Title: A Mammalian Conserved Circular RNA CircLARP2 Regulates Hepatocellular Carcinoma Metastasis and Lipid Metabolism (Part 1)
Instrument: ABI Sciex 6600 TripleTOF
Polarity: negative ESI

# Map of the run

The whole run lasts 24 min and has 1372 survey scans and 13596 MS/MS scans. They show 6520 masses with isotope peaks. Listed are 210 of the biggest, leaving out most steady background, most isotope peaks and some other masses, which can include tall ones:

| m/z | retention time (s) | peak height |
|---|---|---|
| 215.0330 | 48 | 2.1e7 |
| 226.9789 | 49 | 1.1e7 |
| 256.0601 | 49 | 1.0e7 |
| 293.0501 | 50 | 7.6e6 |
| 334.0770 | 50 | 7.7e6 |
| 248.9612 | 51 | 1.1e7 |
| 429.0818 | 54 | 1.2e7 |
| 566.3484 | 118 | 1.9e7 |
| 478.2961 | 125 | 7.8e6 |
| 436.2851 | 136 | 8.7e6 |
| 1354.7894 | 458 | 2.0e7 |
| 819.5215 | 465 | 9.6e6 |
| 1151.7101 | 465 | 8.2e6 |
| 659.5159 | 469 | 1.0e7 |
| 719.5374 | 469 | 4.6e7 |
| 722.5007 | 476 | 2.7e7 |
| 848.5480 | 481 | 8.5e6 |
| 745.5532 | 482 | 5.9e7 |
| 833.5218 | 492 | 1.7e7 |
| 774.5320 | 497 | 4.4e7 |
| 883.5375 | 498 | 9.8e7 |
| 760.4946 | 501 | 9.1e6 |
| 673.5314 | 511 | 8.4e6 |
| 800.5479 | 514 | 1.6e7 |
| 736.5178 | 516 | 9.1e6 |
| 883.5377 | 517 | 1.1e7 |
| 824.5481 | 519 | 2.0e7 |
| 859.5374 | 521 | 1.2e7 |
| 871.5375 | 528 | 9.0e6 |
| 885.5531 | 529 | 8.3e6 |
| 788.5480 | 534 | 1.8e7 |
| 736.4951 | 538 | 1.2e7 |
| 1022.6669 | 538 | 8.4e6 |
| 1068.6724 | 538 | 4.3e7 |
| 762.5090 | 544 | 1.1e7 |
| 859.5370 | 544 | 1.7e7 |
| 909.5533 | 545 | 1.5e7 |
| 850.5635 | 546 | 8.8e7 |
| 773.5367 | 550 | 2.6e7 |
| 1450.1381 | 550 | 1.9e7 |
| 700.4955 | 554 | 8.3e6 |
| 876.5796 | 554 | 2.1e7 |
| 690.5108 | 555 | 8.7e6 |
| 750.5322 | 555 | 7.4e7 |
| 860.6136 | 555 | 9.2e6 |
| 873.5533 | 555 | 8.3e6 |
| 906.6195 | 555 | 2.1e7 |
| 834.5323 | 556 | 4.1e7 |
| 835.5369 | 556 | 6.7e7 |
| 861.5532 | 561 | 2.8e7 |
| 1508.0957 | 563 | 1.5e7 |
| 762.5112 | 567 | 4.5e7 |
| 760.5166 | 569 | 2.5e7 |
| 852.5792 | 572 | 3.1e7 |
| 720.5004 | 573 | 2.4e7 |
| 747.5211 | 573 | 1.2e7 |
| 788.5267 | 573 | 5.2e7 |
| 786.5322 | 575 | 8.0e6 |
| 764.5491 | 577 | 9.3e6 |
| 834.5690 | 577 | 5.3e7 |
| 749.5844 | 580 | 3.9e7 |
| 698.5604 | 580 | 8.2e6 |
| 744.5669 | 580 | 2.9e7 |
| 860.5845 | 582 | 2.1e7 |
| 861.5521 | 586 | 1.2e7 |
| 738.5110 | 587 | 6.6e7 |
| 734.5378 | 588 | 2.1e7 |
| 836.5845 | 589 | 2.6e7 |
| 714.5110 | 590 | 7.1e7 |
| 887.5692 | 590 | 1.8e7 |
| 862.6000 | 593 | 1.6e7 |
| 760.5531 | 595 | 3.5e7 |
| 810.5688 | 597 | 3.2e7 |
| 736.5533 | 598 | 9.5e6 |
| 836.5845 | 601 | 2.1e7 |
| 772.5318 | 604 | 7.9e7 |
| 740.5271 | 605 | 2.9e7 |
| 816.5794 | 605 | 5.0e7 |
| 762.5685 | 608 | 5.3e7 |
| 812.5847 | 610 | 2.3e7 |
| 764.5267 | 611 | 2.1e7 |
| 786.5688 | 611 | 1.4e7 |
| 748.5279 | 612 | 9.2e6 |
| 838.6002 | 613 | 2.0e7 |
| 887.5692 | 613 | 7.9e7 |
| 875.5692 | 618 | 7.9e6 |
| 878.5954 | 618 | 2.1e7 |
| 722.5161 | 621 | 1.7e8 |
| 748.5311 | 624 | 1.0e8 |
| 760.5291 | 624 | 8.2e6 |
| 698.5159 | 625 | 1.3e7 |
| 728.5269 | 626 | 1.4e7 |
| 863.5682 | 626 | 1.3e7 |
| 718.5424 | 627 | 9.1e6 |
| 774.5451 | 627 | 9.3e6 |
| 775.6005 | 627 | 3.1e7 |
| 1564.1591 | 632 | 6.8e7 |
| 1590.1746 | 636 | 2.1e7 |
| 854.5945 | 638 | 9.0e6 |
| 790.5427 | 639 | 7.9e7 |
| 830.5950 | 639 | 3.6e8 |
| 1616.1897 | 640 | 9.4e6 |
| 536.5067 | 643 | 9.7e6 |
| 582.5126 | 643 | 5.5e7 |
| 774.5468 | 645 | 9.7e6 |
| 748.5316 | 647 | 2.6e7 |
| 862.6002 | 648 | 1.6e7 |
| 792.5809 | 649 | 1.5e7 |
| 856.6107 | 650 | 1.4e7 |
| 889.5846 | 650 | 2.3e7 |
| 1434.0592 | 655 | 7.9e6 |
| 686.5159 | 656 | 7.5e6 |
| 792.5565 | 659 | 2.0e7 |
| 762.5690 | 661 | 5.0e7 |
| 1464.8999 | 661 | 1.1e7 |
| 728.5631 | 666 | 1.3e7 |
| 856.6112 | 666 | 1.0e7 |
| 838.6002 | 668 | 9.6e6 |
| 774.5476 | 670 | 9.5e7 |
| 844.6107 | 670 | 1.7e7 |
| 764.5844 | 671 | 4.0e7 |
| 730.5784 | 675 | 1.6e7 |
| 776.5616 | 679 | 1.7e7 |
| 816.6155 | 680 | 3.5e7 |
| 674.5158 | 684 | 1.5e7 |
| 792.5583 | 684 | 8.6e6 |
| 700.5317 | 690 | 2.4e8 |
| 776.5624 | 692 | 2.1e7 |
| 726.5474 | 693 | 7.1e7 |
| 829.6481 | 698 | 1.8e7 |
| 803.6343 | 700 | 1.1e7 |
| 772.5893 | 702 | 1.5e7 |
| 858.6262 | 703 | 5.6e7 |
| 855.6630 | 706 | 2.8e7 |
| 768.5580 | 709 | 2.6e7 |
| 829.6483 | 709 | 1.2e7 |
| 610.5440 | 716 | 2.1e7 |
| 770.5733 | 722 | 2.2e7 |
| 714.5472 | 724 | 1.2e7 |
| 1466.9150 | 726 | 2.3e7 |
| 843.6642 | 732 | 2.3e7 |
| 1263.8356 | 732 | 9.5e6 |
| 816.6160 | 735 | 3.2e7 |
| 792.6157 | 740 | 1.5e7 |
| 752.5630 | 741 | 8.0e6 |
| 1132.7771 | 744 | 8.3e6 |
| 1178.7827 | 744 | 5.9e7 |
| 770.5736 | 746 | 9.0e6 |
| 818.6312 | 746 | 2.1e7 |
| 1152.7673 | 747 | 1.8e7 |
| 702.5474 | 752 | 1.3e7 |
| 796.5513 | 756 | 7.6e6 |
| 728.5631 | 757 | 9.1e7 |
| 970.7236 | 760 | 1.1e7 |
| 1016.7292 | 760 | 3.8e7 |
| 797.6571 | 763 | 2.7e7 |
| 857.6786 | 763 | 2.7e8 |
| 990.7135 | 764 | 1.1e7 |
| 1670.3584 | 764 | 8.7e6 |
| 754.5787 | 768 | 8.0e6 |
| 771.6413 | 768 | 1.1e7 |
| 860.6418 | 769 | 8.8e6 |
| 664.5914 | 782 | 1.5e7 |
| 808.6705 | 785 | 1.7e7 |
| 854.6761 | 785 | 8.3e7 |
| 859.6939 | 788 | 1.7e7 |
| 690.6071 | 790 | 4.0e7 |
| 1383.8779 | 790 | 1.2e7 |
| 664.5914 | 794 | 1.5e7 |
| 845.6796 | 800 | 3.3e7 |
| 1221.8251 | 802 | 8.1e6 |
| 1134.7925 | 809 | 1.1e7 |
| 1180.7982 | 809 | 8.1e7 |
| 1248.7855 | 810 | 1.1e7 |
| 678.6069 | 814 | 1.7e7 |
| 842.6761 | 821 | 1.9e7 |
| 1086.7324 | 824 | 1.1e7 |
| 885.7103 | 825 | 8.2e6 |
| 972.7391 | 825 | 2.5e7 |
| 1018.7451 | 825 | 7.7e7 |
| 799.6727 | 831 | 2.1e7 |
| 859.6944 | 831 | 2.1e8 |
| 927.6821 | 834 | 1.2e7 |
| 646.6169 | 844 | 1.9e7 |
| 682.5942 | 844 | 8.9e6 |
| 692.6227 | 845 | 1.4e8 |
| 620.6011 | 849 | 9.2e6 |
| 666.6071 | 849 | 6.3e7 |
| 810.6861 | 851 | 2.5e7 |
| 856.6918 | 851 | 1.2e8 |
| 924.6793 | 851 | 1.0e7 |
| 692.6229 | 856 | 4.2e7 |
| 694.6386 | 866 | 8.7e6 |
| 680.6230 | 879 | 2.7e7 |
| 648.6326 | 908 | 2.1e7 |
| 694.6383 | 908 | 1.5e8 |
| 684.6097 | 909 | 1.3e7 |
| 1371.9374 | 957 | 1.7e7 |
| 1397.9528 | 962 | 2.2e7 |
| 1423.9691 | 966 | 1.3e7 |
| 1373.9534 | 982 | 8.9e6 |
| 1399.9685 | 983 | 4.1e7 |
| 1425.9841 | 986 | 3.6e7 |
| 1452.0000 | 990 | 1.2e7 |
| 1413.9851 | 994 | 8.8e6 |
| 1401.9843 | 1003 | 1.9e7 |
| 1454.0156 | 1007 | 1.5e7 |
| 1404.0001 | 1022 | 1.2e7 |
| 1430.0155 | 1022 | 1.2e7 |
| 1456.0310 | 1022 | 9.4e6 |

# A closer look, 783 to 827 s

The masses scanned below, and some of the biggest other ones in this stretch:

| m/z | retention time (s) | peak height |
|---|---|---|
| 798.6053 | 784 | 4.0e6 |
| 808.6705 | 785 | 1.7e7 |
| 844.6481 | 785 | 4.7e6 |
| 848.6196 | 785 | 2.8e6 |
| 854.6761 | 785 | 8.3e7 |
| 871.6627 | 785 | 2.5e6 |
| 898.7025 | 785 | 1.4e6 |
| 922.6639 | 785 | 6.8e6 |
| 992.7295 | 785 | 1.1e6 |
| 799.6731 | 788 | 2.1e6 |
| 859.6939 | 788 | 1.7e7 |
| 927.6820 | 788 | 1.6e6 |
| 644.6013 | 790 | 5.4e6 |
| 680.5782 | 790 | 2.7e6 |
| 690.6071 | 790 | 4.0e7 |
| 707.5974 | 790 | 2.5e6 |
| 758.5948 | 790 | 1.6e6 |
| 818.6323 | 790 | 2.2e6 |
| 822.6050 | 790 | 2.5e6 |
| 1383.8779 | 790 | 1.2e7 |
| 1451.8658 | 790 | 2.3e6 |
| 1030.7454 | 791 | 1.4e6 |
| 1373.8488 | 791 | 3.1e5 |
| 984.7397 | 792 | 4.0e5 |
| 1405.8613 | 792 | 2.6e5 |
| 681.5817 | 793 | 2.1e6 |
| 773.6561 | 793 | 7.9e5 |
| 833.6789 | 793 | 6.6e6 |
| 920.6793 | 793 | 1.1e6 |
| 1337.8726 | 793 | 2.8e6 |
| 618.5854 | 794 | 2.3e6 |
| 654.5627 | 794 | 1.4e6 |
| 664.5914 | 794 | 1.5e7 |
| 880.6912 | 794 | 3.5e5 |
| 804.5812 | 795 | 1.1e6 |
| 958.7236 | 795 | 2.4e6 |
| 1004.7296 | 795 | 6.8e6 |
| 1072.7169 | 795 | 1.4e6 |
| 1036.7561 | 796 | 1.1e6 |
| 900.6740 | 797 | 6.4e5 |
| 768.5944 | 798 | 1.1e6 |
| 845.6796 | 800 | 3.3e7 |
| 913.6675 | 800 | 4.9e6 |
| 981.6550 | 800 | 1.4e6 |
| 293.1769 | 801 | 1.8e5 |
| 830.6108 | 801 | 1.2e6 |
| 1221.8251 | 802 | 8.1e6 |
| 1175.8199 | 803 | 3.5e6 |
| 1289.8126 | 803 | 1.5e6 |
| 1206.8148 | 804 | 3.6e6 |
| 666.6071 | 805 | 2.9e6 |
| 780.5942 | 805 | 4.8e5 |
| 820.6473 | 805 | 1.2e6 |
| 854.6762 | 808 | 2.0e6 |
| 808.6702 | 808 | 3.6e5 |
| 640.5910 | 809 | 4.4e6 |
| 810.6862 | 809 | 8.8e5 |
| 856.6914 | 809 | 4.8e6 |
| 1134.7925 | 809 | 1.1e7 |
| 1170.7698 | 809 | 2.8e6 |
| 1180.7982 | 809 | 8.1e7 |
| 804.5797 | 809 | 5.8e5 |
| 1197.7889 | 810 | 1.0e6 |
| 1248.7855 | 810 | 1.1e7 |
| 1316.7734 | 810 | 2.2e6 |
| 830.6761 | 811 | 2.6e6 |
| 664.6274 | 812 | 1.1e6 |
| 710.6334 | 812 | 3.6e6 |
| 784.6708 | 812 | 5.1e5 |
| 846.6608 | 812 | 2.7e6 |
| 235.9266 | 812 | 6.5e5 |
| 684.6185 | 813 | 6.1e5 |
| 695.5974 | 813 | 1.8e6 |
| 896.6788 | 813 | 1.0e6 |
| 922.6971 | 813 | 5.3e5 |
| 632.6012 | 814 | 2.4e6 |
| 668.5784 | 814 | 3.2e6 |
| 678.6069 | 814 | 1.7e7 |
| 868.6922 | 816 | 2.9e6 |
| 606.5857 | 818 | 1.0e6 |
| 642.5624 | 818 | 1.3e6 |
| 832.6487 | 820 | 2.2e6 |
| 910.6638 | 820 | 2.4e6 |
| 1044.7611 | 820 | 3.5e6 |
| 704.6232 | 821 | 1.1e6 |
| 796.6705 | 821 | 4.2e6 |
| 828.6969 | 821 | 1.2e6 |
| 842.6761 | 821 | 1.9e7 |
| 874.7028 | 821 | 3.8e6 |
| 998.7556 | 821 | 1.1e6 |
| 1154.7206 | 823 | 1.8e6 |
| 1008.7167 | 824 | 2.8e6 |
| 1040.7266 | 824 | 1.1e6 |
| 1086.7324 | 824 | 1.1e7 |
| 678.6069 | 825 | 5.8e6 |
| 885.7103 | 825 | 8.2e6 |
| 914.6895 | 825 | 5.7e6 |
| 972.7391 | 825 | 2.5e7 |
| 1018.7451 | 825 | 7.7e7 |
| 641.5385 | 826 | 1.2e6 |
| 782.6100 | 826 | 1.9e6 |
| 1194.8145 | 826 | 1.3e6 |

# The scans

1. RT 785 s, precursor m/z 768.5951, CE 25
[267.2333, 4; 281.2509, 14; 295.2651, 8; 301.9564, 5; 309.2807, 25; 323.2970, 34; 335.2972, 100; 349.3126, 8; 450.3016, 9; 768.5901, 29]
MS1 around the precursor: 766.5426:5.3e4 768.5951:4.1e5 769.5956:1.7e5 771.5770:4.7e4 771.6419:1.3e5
Likely formula C44H84NO7P ([M-H]-, ion C44H83NO7P-).
Peak formulas, by exact mass:
768.5901 C44H83NO7P- precursor
450.3016 C22H45NO6P-
349.3126 C23H41O2-
335.2972 C22H39O2-
323.2970 C21H39O2-
309.2807 C20H37O2-
295.2651 C19H35O2-
267.2333 C17H31O2-

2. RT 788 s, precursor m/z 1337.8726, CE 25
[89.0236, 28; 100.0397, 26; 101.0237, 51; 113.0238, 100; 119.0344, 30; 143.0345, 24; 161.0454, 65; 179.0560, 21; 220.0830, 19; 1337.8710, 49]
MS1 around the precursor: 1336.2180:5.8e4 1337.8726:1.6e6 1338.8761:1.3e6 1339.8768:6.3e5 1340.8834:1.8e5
Composition C68H125N2O23-; not identified further.

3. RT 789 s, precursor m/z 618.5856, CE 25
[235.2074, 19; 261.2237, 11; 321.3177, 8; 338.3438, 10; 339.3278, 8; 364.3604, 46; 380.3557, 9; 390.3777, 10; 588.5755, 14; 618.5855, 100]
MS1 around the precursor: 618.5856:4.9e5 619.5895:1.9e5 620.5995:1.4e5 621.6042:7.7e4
Composition C40H76NO3-; not identified further.
Peak formulas, by exact mass:
618.5855 C40H76NO3- precursor
588.5755 C39H74NO2- (CH2O lost)
380.3557 C24H46NO2-
364.3604 C24H46NO-
339.3278 C22H43O2-
338.3438 C22H44NO-
321.3177 C22H41O-
261.2237 C18H29O-
235.2074 C16H27O-

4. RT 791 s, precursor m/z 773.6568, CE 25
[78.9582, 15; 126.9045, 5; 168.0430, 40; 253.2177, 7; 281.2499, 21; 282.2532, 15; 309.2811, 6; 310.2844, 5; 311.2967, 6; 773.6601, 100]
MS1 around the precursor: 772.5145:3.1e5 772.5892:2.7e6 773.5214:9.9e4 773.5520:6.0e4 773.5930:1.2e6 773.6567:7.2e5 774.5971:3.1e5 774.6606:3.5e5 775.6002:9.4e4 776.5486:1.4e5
Tentative composition C44H90N2O6P-. Another ion of the same compound would help confirm this. The spectrum may be mixed.
Peak formulas, by exact mass:
773.6601 C44H90N2O6P- precursor
311.2967 C20H39O2-
309.2811 C20H37O2-
281.2499 C18H33O2-
253.2177 C16H29O2-
168.0430 C4H11NO4P-

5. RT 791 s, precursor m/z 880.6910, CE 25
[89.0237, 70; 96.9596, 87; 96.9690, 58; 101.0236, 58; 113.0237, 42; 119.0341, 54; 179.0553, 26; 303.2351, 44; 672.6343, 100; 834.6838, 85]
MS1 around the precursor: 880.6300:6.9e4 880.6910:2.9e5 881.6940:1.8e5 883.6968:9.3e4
Tentative composition C51H94NO10-.

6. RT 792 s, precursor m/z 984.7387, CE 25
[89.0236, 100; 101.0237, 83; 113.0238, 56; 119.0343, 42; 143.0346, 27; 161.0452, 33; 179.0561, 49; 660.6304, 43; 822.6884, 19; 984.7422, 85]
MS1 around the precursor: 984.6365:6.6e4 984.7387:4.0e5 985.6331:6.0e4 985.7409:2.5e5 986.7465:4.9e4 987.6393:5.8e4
Composition C55H102NO13-; not identified further.

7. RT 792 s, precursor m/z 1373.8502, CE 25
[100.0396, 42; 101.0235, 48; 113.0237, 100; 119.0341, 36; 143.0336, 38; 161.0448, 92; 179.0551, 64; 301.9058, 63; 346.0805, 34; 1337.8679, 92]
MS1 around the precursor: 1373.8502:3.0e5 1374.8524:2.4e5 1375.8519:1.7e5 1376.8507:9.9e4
Comes out with scan 2, and the two masses fit one molecule, C68H126N2O23, as [M-H]- there and [M+Cl]- here. So this ion is probably C68H126ClN2O23-.

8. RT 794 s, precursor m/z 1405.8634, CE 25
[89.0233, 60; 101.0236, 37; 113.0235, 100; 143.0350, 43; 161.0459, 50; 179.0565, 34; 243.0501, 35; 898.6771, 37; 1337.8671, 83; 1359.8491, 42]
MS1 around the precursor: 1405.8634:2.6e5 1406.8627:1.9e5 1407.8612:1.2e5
Appears at about the same time as scan 2, and together they fit one molecule, C68H126N2O23, as [M-H]- there and [M-H+HCOONa]- here. So this ion is probably C69H126N2NaO25-.
Peak formulas, by exact mass:
898.6771 C52H93NNaO9-
243.0501 C8H12NaO7-
179.0565 C6H11O6-
161.0459 C6H9O5-
143.0350 C6H7O4-

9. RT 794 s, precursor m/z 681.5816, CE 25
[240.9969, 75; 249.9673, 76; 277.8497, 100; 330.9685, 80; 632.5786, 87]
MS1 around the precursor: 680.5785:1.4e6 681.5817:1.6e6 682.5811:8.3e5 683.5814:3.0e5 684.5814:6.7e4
Likely inorganic or metal-containing ion.

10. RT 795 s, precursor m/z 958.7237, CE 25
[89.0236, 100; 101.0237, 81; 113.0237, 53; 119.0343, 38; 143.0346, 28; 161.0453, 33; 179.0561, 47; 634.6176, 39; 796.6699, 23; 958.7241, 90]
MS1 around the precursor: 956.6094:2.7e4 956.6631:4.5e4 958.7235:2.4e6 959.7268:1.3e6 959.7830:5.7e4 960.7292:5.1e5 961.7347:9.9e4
Composition C53H100NO13-; not identified further.

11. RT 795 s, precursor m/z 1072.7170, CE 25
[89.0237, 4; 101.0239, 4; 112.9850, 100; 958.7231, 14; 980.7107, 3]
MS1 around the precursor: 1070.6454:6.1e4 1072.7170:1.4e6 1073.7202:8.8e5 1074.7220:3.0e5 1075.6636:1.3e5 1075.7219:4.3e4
Appears at about the same time as scan 10, and the two masses fit one molecule, C53H101NO13, as [M-H]- there and [M+CF3COO]- here. From this scan alone: Composition C55H103NNaO17-; not identified further. Another ion of the same compound would help confirm this.

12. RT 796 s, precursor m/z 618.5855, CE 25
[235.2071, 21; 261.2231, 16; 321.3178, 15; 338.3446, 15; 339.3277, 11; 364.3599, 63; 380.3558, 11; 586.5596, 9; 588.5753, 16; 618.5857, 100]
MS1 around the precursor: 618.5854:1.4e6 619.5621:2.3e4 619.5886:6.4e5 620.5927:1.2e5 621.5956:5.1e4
Composition C40H76NO3-; not identified further.
Peak formulas, by exact mass:
618.5857 C40H76NO3- precursor
588.5753 C39H74NO2- (CH2O lost)
586.5596 C39H72NO2- (CH4O lost)
380.3558 C24H46NO2-
364.3599 C24H46NO-
339.3277 C22H43O2-
338.3446 C22H44NO-
321.3178 C22H41O-
261.2231 C18H29O-
235.2071 C16H27O-

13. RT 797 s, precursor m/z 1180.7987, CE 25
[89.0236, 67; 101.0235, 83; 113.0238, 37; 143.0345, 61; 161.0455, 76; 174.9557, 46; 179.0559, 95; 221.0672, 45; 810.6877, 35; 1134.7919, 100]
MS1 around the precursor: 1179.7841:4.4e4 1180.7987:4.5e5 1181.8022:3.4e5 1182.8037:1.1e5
Composition C61H114NO20-; not identified further.
Peak formulas, by exact mass:
1134.7919 C60H112NO18- (CH2O2 lost)
810.6877 C48H92NO8-
221.0672 C8H13O7-
179.0559 C6H11O6-
161.0455 C6H9O5-
143.0345 C6H7O4-

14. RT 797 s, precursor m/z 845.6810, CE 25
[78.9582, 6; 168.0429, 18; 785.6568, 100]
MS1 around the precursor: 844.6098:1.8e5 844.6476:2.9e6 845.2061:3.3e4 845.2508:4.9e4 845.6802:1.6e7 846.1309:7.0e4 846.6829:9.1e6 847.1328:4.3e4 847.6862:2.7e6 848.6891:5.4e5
sphingomyelin; SM 41:1;O2; C46H93N2O6P; [M+HCOO]-. Sum composition; the individual chains are not resolved.
Peak formulas, by exact mass:
785.6568 C45H90N2O6P- (C2H4O2 lost)
168.0429 C4H11NO4P-

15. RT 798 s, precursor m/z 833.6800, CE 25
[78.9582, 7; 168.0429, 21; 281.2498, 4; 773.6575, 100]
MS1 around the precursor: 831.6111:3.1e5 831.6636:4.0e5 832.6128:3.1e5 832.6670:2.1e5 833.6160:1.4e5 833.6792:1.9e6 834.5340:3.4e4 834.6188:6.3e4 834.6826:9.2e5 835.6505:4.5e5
[M+HCOO]- of SM 40:0;O2, C45H93N2O6P (rule-based lipid annotation). Only the total of carbons and double bonds is known.
Peak formulas, by exact mass:
773.6575 C44H90N2O6P- (C2H4O2 lost)
168.0429 C4H11NO4P-

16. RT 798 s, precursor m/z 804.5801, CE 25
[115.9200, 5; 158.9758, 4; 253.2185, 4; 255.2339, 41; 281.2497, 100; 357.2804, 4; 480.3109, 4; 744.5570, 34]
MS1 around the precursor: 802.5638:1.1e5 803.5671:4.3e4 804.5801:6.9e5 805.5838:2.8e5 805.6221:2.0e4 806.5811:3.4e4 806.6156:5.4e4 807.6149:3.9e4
phosphatidylcholine; PC 16:0_18:1; C42H82NO8P; [M+HCOO]-. Chain lengths come from the fragments; sn-positions and double-bond positions are open.
Peak formulas, by exact mass:
744.5570 C41H79NO8P- (C2H4O2 lost)
480.3109 C23H47NO7P-
281.2497 C18H33O2-
255.2339 C16H31O2-

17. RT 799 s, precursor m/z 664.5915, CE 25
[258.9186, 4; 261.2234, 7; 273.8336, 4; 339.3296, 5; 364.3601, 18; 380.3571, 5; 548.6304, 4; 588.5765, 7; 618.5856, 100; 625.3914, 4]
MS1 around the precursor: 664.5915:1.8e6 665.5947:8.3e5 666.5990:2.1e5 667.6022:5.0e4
Comes out with scan 3, and the two masses fit one molecule, C40H77NO3, as [M-H]- there and [M+HCOO]- here. So this ion is probably C41H78NO5-.
Peak formulas, by exact mass:
618.5856 C40H76NO3- (CH2O2 lost)
364.3601 C24H46NO-
261.2234 C18H29O-

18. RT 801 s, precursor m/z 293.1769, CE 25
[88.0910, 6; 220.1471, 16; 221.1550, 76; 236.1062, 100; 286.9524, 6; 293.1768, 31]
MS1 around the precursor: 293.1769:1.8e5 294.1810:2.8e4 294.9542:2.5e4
Composition C17H25O4-; not identified further.
Peak formulas, by exact mass:
293.1768 C17H25O4- precursor
236.1062 C13H16O4-•
221.1550 C14H21O2- (C3H4O2 lost)
220.1471 C14H20O2-•

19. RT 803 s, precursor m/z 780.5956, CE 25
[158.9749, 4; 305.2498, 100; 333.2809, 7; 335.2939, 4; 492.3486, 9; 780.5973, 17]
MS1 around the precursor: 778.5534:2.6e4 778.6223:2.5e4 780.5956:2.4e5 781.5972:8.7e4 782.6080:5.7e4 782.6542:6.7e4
Composition C45H83NO7P-; not identified further.
Peak formulas, by exact mass:
780.5973 C45H83NO7P- precursor
492.3486 C25H51NO6P-
333.2809 C22H37O2-
305.2498 C20H33O2-

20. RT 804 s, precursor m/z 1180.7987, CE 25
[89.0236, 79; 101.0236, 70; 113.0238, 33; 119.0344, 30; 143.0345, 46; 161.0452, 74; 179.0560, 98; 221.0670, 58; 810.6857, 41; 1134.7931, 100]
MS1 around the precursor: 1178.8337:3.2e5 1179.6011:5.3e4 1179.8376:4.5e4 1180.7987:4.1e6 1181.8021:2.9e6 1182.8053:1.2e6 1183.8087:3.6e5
Composition C61H114NO20-; not identified further. Class: Sphingolipids.
Peak formulas, by exact mass:
1134.7931 C60H112NO18- (CH2O2 lost)
810.6857 C48H92NO8-
221.0670 C8H13O7-
179.0560 C6H11O6-
161.0452 C6H9O5-
143.0345 C6H7O4-

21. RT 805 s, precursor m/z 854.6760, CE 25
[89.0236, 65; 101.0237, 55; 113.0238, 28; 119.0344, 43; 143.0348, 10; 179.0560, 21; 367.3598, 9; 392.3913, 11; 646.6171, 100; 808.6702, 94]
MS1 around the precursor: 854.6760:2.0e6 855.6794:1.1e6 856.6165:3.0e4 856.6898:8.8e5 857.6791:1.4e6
Composition C49H92NO10-; not identified further.
Peak formulas, by exact mass:
808.6702 C48H90NO8- (CH2O2 lost)
646.6171 C42H80NO3-
392.3913 C26H50NO-
367.3598 C24H47O2-
179.0560 C6H11O6-
143.0348 C6H7O4-
119.0344 C4H7O4-
113.0238 C5H5O3-

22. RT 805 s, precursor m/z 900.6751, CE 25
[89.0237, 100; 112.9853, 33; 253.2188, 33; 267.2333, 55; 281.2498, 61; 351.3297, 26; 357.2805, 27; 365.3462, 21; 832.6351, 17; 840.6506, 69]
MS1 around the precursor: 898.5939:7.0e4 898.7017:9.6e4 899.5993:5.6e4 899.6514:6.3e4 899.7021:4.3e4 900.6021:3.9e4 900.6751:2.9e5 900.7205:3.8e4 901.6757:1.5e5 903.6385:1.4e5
Fragments are those of a phosphatidylcholine. Mass fits PC 18:1_23:1, C49H94NO8P, as [M+HCOO]-. Chain lengths come from the fragments; sn-positions and double-bond positions are open.
Peak formulas, by exact mass:
840.6506 C48H91NO8P- (C2H4O2 lost)
357.2805 C24H37O2-
281.2498 C18H33O2-
267.2333 C17H31O2-
253.2188 C16H29O2-

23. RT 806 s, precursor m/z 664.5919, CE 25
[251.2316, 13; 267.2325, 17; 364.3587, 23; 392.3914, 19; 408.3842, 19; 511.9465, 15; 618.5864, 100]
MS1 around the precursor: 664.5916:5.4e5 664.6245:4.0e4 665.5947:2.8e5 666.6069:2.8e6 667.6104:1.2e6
This mass peaks at the same time as that of scan 3, and the two masses fit one molecule, C40H77NO3, as [M-H]- there and [M+HCOO]- here. That would make the ion C41H78NO5-.
Peak formulas, by exact mass:
618.5864 C40H76NO3- (CH2O2 lost)
392.3914 C26H50NO-
364.3587 C24H46NO-

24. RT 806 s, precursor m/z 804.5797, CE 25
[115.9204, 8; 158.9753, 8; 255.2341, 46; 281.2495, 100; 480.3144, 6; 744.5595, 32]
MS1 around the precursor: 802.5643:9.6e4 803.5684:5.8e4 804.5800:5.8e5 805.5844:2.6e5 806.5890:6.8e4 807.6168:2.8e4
PC 16:0_18:1, C42H82NO8P, [M+HCOO]-; phosphatidylcholine by its class-specific fragments.
Peak formulas, by exact mass:
744.5595 C41H79NO8P- (C2H4O2 lost)
281.2495 C18H33O2-
255.2341 C16H31O2-

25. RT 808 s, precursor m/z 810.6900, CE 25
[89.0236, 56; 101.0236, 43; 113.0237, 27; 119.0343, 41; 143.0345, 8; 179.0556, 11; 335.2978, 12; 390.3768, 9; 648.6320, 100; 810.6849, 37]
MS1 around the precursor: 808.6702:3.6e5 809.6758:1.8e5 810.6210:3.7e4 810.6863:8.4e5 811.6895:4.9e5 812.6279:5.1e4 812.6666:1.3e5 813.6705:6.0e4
Comes out with scan 13, which has this ion among its fragments, so it may be a piece broken off in the ion source. From this scan alone: Lipid HexCer 42:1;O2 (C48H93NO8, [M-H]-); chains and positions are not fixed.

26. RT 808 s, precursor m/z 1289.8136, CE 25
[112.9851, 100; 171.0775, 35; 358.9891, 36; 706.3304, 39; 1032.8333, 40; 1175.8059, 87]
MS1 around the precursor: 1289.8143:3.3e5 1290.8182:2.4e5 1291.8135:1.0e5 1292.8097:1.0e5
Composition C64H116F3N2O20-; not identified further. Another ion of the same compound would help confirm this.
Peak formulas, by exact mass:
171.0775 C7H11N2O3-
112.9851 C2F3O2-

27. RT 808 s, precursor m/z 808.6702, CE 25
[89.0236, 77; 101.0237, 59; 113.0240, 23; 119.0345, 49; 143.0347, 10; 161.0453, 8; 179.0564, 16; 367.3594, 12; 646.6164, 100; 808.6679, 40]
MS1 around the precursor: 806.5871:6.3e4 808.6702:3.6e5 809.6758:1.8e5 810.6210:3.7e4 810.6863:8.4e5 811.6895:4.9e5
Lipid HexCer 42:2;O2 (C48H91NO8, [M-H]-); chains and positions are not fixed.
Peak formulas, by exact mass:
808.6679 C48H90NO8- precursor
646.6164 C42H80NO3-
367.3594 C24H47O2-
179.0564 C6H11O6-
161.0453 C6H9O5-
143.0347 C6H7O4-
119.0345 C4H7O4-
113.0240 C5H5O3-

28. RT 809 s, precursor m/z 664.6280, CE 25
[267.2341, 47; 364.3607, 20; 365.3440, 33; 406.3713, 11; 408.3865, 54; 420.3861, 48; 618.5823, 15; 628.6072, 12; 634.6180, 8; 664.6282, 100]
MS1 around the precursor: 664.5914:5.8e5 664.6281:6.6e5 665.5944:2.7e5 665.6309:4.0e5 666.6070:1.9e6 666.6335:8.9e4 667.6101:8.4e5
Composition C42H82NO4-; not identified further.
Peak formulas, by exact mass:
664.6282 C42H82NO4- precursor
634.6180 C41H80NO3- (CH2O lost)
628.6072 C42H78NO2- (2 H2O lost)
420.3861 C27H50NO2-
408.3865 C26H50NO2-
406.3713 C26H48NO2-
365.3440 C24H45O2-
364.3607 C24H46NO-
267.2341 C17H31O2-

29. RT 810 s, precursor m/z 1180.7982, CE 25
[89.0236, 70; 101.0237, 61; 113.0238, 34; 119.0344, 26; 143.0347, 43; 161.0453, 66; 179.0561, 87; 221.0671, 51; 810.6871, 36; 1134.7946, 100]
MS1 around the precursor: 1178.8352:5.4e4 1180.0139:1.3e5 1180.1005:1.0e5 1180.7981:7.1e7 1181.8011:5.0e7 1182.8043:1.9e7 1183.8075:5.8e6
Composition C61H114NO20-; not identified further.
Peak formulas, by exact mass:
1134.7946 C60H112NO18- (CH2O2 lost)
810.6871 C48H92NO8-
221.0671 C8H13O7-
179.0561 C6H11O6-
161.0453 C6H9O5-
143.0347 C6H7O4-
119.0344 C4H7O4-
113.0238 C5H5O3-

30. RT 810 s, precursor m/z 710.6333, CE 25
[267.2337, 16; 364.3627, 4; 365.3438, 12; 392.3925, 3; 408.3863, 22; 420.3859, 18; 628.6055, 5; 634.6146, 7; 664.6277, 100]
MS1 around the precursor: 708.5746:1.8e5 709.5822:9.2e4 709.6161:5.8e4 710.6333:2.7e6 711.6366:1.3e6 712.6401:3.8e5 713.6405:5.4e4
Composition C43H84NO6-; not identified further.
Peak formulas, by exact mass:
664.6277 C42H82NO4- (CH2O2 lost)
634.6146 C41H80NO3- (C2H4O3 lost)
628.6055 C42H78NO2-
420.3859 C27H50NO2-
408.3863 C26H50NO2-
365.3438 C24H45O2-
267.2337 C17H31O2-

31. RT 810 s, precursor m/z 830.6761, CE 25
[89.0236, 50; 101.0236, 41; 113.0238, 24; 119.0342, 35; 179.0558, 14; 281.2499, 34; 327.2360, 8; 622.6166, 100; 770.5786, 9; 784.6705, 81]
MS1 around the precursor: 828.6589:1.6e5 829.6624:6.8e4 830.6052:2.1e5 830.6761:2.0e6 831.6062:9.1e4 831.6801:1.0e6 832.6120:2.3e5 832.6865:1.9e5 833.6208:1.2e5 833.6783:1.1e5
Composition C47H92NO10-; not identified further. Class: Sphingolipids.
Peak formulas, by exact mass:
784.6705 C46H90NO8- (CH2O2 lost)
622.6166 C40H80NO3-
281.2499 C18H33O2-
179.0558 C6H11O6-

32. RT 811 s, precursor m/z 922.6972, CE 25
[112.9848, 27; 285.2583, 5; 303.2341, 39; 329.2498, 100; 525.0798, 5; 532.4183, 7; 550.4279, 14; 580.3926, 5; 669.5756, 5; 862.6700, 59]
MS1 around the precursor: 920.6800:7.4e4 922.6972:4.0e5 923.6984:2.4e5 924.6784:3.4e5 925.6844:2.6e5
Composition C53H97NO9P-; not identified further.
Peak formulas, by exact mass:
862.6700 C51H93NO7P- (C2H4O2 lost)
329.2498 C22H33O2-
303.2341 C20H31O2-

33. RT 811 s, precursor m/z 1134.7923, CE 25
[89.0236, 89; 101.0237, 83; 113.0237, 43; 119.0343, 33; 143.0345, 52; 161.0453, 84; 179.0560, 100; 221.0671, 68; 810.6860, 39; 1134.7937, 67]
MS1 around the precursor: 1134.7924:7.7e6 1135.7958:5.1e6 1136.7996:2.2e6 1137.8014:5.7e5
This mass peaks at the same time as that of scan 13, and the two masses fit one molecule, C60H113NO18, as [M+HCOO]- there and [M-H]- here. That would make the ion C60H112NO18-.
Chance of each structure for C60H113NO18 [M-H]-:
CCCCCCCCCCCCCC=CC(O)C(COC1OC(CO)C(OC2OC(CO)C(OC3OC(CO)C(O)C(O)C3O)C(O)C2O)C(O)C1O)NC(=O)CCCCCCCCCCCCCCCCCCCCCCC, p=5%
CCCCCCCCCCCCCC=CC(O)C(COC1OC(CO)C(O)C(OC2OC(CO)C(O)C(O)C2O)C1OC1OC(CO)C(O)C(O)C1O)NC(=O)CCCCCCCCCCCCCCCCCCCCCCC, p=4%
CCCCCCCCCCCCCC=CC(O)C(COC1OC(COC2OC(CO)C(OC3OC(CO)C(O)C(O)C3O)C(O)C2O)C(O)C(O)C1O)NC(=O)CCCCCCCCCCCCCCCCCCCCCCC, p=3%
none of these, p=88%
Peak formulas, by exact mass:
1134.7937 C60H112NO18- precursor
810.6860 C48H92NO8-
221.0671 C8H13O7-
179.0560 C6H11O6-
161.0453 C6H9O5-
143.0345 C6H7O4-

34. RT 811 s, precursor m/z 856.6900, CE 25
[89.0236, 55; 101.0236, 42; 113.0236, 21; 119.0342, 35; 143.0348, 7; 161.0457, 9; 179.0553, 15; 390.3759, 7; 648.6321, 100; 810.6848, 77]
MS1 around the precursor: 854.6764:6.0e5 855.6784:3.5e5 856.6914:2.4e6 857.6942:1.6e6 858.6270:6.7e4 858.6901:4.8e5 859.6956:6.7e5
Elutes with scan 25, and the two masses fit one molecule, C48H93NO8, as [M-H]- there and [M+HCOO]- here. So this ion is probably C49H94NO10-.
Peak formulas, by exact mass:
810.6848 C48H92NO8- (CH2O2 lost)
648.6321 C42H82NO3-
390.3759 C26H48NO-
161.0457 C6H9O5-
143.0348 C6H7O4-

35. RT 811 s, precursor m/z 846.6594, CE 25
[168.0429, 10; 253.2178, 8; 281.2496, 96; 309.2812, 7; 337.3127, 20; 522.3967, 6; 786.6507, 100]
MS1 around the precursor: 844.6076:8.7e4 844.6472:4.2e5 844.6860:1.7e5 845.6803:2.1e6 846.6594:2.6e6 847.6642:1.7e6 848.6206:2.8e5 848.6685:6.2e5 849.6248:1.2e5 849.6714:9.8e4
Tentative composition C47H93NO9P-. Class: Glycerophospholipids.
Peak formulas, by exact mass:
337.3127 C22H41O2-
309.2812 C20H37O2-
281.2496 C18H33O2-
253.2178 C16H29O2-
168.0429 C4H11NO4P-

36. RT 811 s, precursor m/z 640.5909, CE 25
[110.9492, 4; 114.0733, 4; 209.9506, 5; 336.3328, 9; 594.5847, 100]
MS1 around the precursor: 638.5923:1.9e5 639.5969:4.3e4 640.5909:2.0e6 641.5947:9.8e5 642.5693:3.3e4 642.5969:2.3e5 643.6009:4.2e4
Composition C39H78NO5-; not identified further. A better scan would help confirm this.
Peak formulas, by exact mass:
594.5847 C38H76NO3- (CH2O2 lost)

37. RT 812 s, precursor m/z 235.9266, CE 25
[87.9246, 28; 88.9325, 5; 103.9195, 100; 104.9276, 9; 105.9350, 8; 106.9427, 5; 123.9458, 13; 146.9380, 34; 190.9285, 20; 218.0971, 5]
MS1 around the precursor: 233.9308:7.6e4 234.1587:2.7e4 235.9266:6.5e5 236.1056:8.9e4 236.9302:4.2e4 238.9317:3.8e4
Likely inorganic or metal-containing ion.

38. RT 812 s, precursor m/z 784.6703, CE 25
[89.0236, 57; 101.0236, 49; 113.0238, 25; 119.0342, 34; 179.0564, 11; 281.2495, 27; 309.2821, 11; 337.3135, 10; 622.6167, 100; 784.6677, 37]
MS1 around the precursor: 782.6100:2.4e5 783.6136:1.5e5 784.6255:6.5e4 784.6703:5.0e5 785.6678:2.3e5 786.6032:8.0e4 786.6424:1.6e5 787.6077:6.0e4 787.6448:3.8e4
Comes out with scan 31, whose fragments include this mass, so it may be a piece broken off in the ion source. From this scan alone: Likely formula C46H91NO8 ([M-H]-, ion C46H90NO8-).
Peak formulas, by exact mass:
784.6677 C46H90NO8- precursor
622.6167 C40H80NO3-
281.2495 C18H33O2-
179.0564 C6H11O6-
113.0238 C5H5O3-

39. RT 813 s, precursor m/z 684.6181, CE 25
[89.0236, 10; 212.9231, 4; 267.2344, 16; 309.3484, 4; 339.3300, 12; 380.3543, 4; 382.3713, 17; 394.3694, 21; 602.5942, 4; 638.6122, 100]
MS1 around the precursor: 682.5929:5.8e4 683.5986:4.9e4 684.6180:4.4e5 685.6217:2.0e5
Composition C41H82NO6-; not identified further. Class: Sphingolipids.
Peak formulas, by exact mass:
638.6122 C40H80NO4- (CH2O2 lost)
394.3694 C25H48NO2-
382.3713 C24H48NO2-
380.3543 C24H46NO2-
267.2344 C17H31O2-

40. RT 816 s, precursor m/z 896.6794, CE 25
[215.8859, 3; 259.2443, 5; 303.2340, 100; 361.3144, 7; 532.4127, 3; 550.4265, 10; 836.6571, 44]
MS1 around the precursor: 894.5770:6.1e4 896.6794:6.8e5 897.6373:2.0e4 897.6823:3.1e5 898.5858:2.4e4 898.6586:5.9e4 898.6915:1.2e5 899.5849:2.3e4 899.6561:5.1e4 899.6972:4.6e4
Probably PC O-42:4, C50H94NO7P, as [M+HCOO]-.
Peak formulas, by exact mass:
836.6571 C49H91NO7P- (C2H4O2 lost)
550.4265 C29H61NO6P-
303.2340 C20H31O2-
259.2443 C19H31-

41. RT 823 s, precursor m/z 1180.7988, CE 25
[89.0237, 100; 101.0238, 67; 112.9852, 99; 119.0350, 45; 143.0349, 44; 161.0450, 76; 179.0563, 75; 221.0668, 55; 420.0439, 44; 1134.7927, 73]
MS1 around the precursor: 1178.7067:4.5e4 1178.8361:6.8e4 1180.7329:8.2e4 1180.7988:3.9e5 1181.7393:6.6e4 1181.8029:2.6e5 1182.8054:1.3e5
This mass peaks at the same time as that of scan 33, and together they fit one molecule, C60H113NO18, as [M-H]- there and [M+HCOO]- here. The ion is then C61H114NO20-.
Peak formulas, by exact mass:
1134.7927 C60H112NO18- (CH2O2 lost)
420.0439 C14H14NO14-
221.0668 C8H13O7-
179.0563 C6H11O6-
143.0349 C6H7O4-
119.0350 C4H7O4-
101.0238 C4H5O3-
89.0237 C3H5O3-

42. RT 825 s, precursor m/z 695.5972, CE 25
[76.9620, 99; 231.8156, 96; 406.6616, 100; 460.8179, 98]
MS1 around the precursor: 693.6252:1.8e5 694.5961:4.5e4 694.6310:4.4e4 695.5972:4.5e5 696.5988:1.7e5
Likely inorganic or metal-containing ion.

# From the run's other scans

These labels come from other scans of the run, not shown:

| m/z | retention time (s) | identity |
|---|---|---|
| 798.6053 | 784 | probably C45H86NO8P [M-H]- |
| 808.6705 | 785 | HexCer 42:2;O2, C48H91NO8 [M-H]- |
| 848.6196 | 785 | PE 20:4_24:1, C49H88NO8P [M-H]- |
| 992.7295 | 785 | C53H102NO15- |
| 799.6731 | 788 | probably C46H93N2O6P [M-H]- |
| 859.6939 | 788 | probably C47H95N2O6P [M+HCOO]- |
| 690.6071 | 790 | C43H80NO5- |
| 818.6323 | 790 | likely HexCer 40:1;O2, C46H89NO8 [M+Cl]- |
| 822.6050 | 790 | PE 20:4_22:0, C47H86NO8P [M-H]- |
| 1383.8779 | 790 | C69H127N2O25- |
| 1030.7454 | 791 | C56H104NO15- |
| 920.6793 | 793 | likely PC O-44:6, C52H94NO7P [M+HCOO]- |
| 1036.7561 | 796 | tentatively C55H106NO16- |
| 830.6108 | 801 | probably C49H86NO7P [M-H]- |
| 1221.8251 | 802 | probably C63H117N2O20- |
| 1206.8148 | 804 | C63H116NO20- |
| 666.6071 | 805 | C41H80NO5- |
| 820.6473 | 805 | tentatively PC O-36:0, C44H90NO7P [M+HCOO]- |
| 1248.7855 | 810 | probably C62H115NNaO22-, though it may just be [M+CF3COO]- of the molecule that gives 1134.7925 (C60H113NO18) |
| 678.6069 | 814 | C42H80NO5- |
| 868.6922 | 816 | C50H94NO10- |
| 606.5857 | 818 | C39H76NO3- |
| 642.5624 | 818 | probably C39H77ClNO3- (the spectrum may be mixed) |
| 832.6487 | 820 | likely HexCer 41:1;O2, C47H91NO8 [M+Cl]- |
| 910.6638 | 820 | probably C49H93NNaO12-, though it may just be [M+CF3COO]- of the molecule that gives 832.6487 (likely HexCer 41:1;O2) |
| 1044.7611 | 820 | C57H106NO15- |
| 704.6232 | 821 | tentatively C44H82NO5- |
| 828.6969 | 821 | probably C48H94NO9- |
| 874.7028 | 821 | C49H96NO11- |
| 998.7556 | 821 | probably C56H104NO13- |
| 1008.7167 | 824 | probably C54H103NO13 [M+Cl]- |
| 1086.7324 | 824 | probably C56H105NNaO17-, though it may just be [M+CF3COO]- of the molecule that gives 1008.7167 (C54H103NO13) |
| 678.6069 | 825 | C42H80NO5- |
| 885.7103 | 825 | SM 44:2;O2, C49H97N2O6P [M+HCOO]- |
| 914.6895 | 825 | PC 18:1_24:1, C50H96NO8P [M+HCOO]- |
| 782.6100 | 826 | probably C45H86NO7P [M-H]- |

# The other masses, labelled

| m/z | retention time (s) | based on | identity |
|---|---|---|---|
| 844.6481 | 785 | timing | probably [M+Cl]- of the molecule that gives 808.6705 (HexCer 42:2;O2) |
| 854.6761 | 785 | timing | probably [M+HCOO]- of the molecule that gives 808.6705 (HexCer 42:2;O2) |
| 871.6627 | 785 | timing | probably [M+NO3]- of the molecule that gives 808.6705 (HexCer 42:2;O2) |
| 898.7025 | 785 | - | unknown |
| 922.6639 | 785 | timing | probably [M+CF3COO]- of the molecule that gives 808.6705 (HexCer 42:2;O2) |
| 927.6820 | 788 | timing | probably [M+HCOO+HCOONa]- of the molecule that gives 859.6939 (C47H95N2O6P) |
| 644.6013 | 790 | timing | probably [M-H]- of the molecule that gives 690.6071 (C42H79NO3) |
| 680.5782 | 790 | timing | probably [M+Cl]- of the molecule that gives 690.6071 (C42H79NO3) |
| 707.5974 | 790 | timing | probably [M+NO3]- of the molecule that gives 690.6071 (C42H79NO3) |
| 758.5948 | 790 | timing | probably [M+HCOO+HCOONa]- of the molecule that gives 690.6071 (C42H79NO3) |
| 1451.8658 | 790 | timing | probably [M+HCOO+HCOONa]- of the molecule that gives 1383.8779 (C68H126N2O23) |
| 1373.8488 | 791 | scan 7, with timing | probably [M+Cl]- of the molecule that gives 1337.8726 (C68H126N2O23) |
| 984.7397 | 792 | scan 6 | probably C55H102NO13- |
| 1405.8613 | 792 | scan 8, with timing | probably [M-H+HCOONa]- of the molecule that gives 1337.8726 (C68H126N2O23) |
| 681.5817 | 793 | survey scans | probably an isotope peak of 680.5782 |
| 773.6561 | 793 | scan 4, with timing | C44H90N2O6P-, probably an in-source fragment of the molecule that gives 833.6789 (SM 40:0;O2) |
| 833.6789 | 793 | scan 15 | SM 40:0;O2, C45H93N2O6P [M+HCOO]- |
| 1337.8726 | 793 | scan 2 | probably C68H125N2O23-, which with 1373.8488 and 1405.8613 fits [M-H]- of C68H126N2O23 |
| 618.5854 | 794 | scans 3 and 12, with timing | probably [M-H]- of the molecule that gives 664.5914 (C40H77NO3) |
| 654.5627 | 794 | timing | probably [M+Cl]- of the molecule that gives 664.5914 (C40H77NO3) |
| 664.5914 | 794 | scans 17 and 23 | C41H78NO5-, which with 618.5854 and 654.5627 fits [M+HCOO]- of C40H77NO3 |
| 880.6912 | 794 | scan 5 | tentatively C51H94NO10- |
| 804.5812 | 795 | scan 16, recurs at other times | PC 16:0_18:1, C42H82NO8P [M+HCOO]- (perhaps background, or a peak's tail) |
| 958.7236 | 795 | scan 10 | probably C53H100NO13-, which with 1004.7296 fits [M-H]- of C53H101NO13 |
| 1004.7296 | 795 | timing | probably [M+HCOO]- of the molecule that gives 958.7236 (C53H101NO13) |
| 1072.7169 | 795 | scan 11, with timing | probably C55H103NNaO17-, though it may just be [M+CF3COO]- of the molecule that gives 958.7236 (C53H101NO13) |
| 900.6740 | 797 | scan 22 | PC 18:1_23:1, C49H94NO8P [M+HCOO]- |
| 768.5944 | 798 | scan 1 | probably C44H84NO7P [M-H]- |
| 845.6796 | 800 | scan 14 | SM 41:1;O2, C46H93N2O6P [M+HCOO]- |
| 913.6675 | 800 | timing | probably [M+HCOO+HCOONa]- of the molecule that gives 845.6796 (SM 41:1;O2) |
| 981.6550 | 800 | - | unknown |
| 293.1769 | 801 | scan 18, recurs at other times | C17H25O4- (perhaps background, or a peak's tail) |
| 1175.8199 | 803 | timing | probably [M-H]- of the molecule that gives 1221.8251 (C62H116N2O18) |
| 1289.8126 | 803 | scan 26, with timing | probably C64H116F3N2O20-, though it may just be [M+HCOO+HCOONa]- of the molecule that gives 1221.8251 (C62H116N2O18) |
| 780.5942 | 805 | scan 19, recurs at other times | C45H83NO7P- (perhaps background, or a peak's tail) |
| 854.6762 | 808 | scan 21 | C49H92NO10- |
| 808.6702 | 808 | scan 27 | HexCer 42:2;O2, C48H91NO8 [M-H]- |
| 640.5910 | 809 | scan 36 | probably C39H78NO5- |
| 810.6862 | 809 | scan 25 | likely HexCer 42:1;O2, C48H93NO8 [M-H]- |
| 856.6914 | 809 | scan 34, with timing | probably [M+HCOO]- of the molecule that gives 810.6862 (likely HexCer 42:1;O2) |
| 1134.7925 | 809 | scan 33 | probably C60H113NO18 [M-H]- |
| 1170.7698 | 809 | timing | probably [M+Cl]- of the molecule that gives 1134.7925 (C60H113NO18) |
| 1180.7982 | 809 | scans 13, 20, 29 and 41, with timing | probably [M+HCOO]- of the molecule that gives 1134.7925 (C60H113NO18) |
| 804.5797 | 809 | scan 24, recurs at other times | PC 16:0_18:1, C42H82NO8P [M+HCOO]- (perhaps background, or a peak's tail) |
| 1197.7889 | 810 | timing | probably [M+NO3]- of the molecule that gives 1134.7925 (C60H113NO18) |
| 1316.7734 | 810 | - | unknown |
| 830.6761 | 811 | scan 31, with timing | probably [M+HCOO]- of the molecule that gives 784.6708 (C46H91NO8) |
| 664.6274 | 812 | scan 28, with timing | C42H82NO4-, probably an in-source fragment of the molecule that gives 710.6334 (C43H84NO6-) |
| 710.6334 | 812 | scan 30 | C43H84NO6- |
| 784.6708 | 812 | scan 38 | probably C46H91NO8 [M-H]- |
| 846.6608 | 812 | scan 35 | tentatively C47H93NO9P- |
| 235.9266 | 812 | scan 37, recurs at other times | probably an inorganic or metal-containing ion (perhaps background, or a peak's tail) |
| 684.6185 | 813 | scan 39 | C41H82NO6- |
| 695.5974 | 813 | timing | probably [M+NO3]- of the molecule that gives 678.6069 (C41H79NO3) |
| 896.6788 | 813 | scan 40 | likely PC O-42:4, C50H94NO7P [M+HCOO]- |
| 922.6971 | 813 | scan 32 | C53H97NO9P- |
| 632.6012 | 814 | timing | probably [M-H]- of the molecule that gives 678.6069 (C41H79NO3) |
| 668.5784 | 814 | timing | probably [M+Cl]- of the molecule that gives 678.6069 (C41H79NO3) |
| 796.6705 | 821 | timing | probably [M-H]- of the molecule that gives 832.6487 (likely HexCer 41:1;O2) |
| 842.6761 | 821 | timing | probably [M+HCOO]- of the molecule that gives 832.6487 (likely HexCer 41:1;O2) |
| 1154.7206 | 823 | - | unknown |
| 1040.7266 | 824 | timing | probably [M-H+HCOONa]- of the molecule that gives 1008.7167 (C54H103NO13) |
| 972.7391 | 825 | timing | probably [M-H]- of the molecule that gives 1008.7167 (C54H103NO13) |
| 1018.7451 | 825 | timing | probably [M+HCOO]- of the molecule that gives 1008.7167 (C54H103NO13) |
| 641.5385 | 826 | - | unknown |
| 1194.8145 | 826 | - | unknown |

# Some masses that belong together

- At 785 s, 5 masses probably come from one molecule, HexCer 42:2;O2 (C48H91NO8): 808.6705 [M-H]-, 854.6761 [M+HCOO]-, 844.6481 [M+Cl]-, 871.6627 [M+NO3]- and 922.6639 [M+CF3COO]-.
- At 788 s, 2 masses probably come from one molecule, C47H95N2O6P: 859.6939 [M+HCOO]- and 927.6820 [M+HCOO+HCOONa]-.
- At 790 s, 5 masses probably come from one molecule, C42H79NO3: 690.6071 [M+HCOO]-, 644.6013 [M-H]-, 680.5782 [M+Cl]-, 707.5974 [M+NO3]- and 758.5948 [M+HCOO+HCOONa]-.
- At 790 s, 2 masses probably come from one molecule, C68H126N2O23: 1383.8779 [M+HCOO]- and 1451.8658 [M+HCOO+HCOONa]-.
- At 793 s, 2 masses probably come from one molecule, SM 40:0;O2 (C45H93N2O6P): 833.6789 [M+HCOO]- and 773.6561 fragment.
- At 793 s, 3 masses probably come from one molecule, C68H126N2O23: 1337.8726 [M-H]-, 1373.8488 [M+Cl]- and 1405.8613 [M-H+HCOONa]-.
- At 794 s, 3 masses probably come from one molecule, C40H77NO3: 664.5914 [M+HCOO]-, 618.5854 [M-H]- and 654.5627 [M+Cl]-.
- At 795 s, 2 masses probably come from one molecule, C53H101NO13: 958.7236 [M-H]- and 1004.7296 [M+HCOO]-.
- At 800 s, 2 masses probably come from one molecule, SM 41:1;O2 (C46H93N2O6P): 845.6796 [M+HCOO]- and 913.6675 [M+HCOO+HCOONa]-.
- At 802 s, 2 masses probably come from one molecule, C62H116N2O18: 1221.8251 [M+HCOO]- and 1175.8199 [M-H]-.
- At 809 s, 2 masses probably come from one molecule, likely HexCer 42:1;O2 (C48H93NO8): 810.6862 [M-H]- and 856.6914 [M+HCOO]-.
- At 809 s, 4 masses probably come from one molecule, C60H113NO18: 1134.7925 [M-H]-, 1180.7982 [M+HCOO]-, 1170.7698 [M+Cl]- and 1197.7889 [M+NO3]-.
- At 812 s, 2 masses probably come from one molecule, C46H91NO8: 784.6708 [M-H]- and 830.6761 [M+HCOO]-.
- At 814 s, 4 masses probably come from one molecule, C41H79NO3: 678.6069 [M+HCOO]-, 632.6012 [M-H]-, 668.5784 [M+Cl]- and 695.5974 [M+NO3]-.
- At 820 s, 3 masses probably come from one molecule, likely HexCer 41:1;O2 (C47H91NO8): 832.6487 [M+Cl]-, 796.6705 [M-H]- and 842.6761 [M+HCOO]-.
- At 824 s, 4 masses probably come from one molecule, C54H103NO13: 1008.7167 [M+Cl]-, 972.7391 [M-H]-, 1018.7451 [M+HCOO]- and 1040.7266 [M-H+HCOONa]-.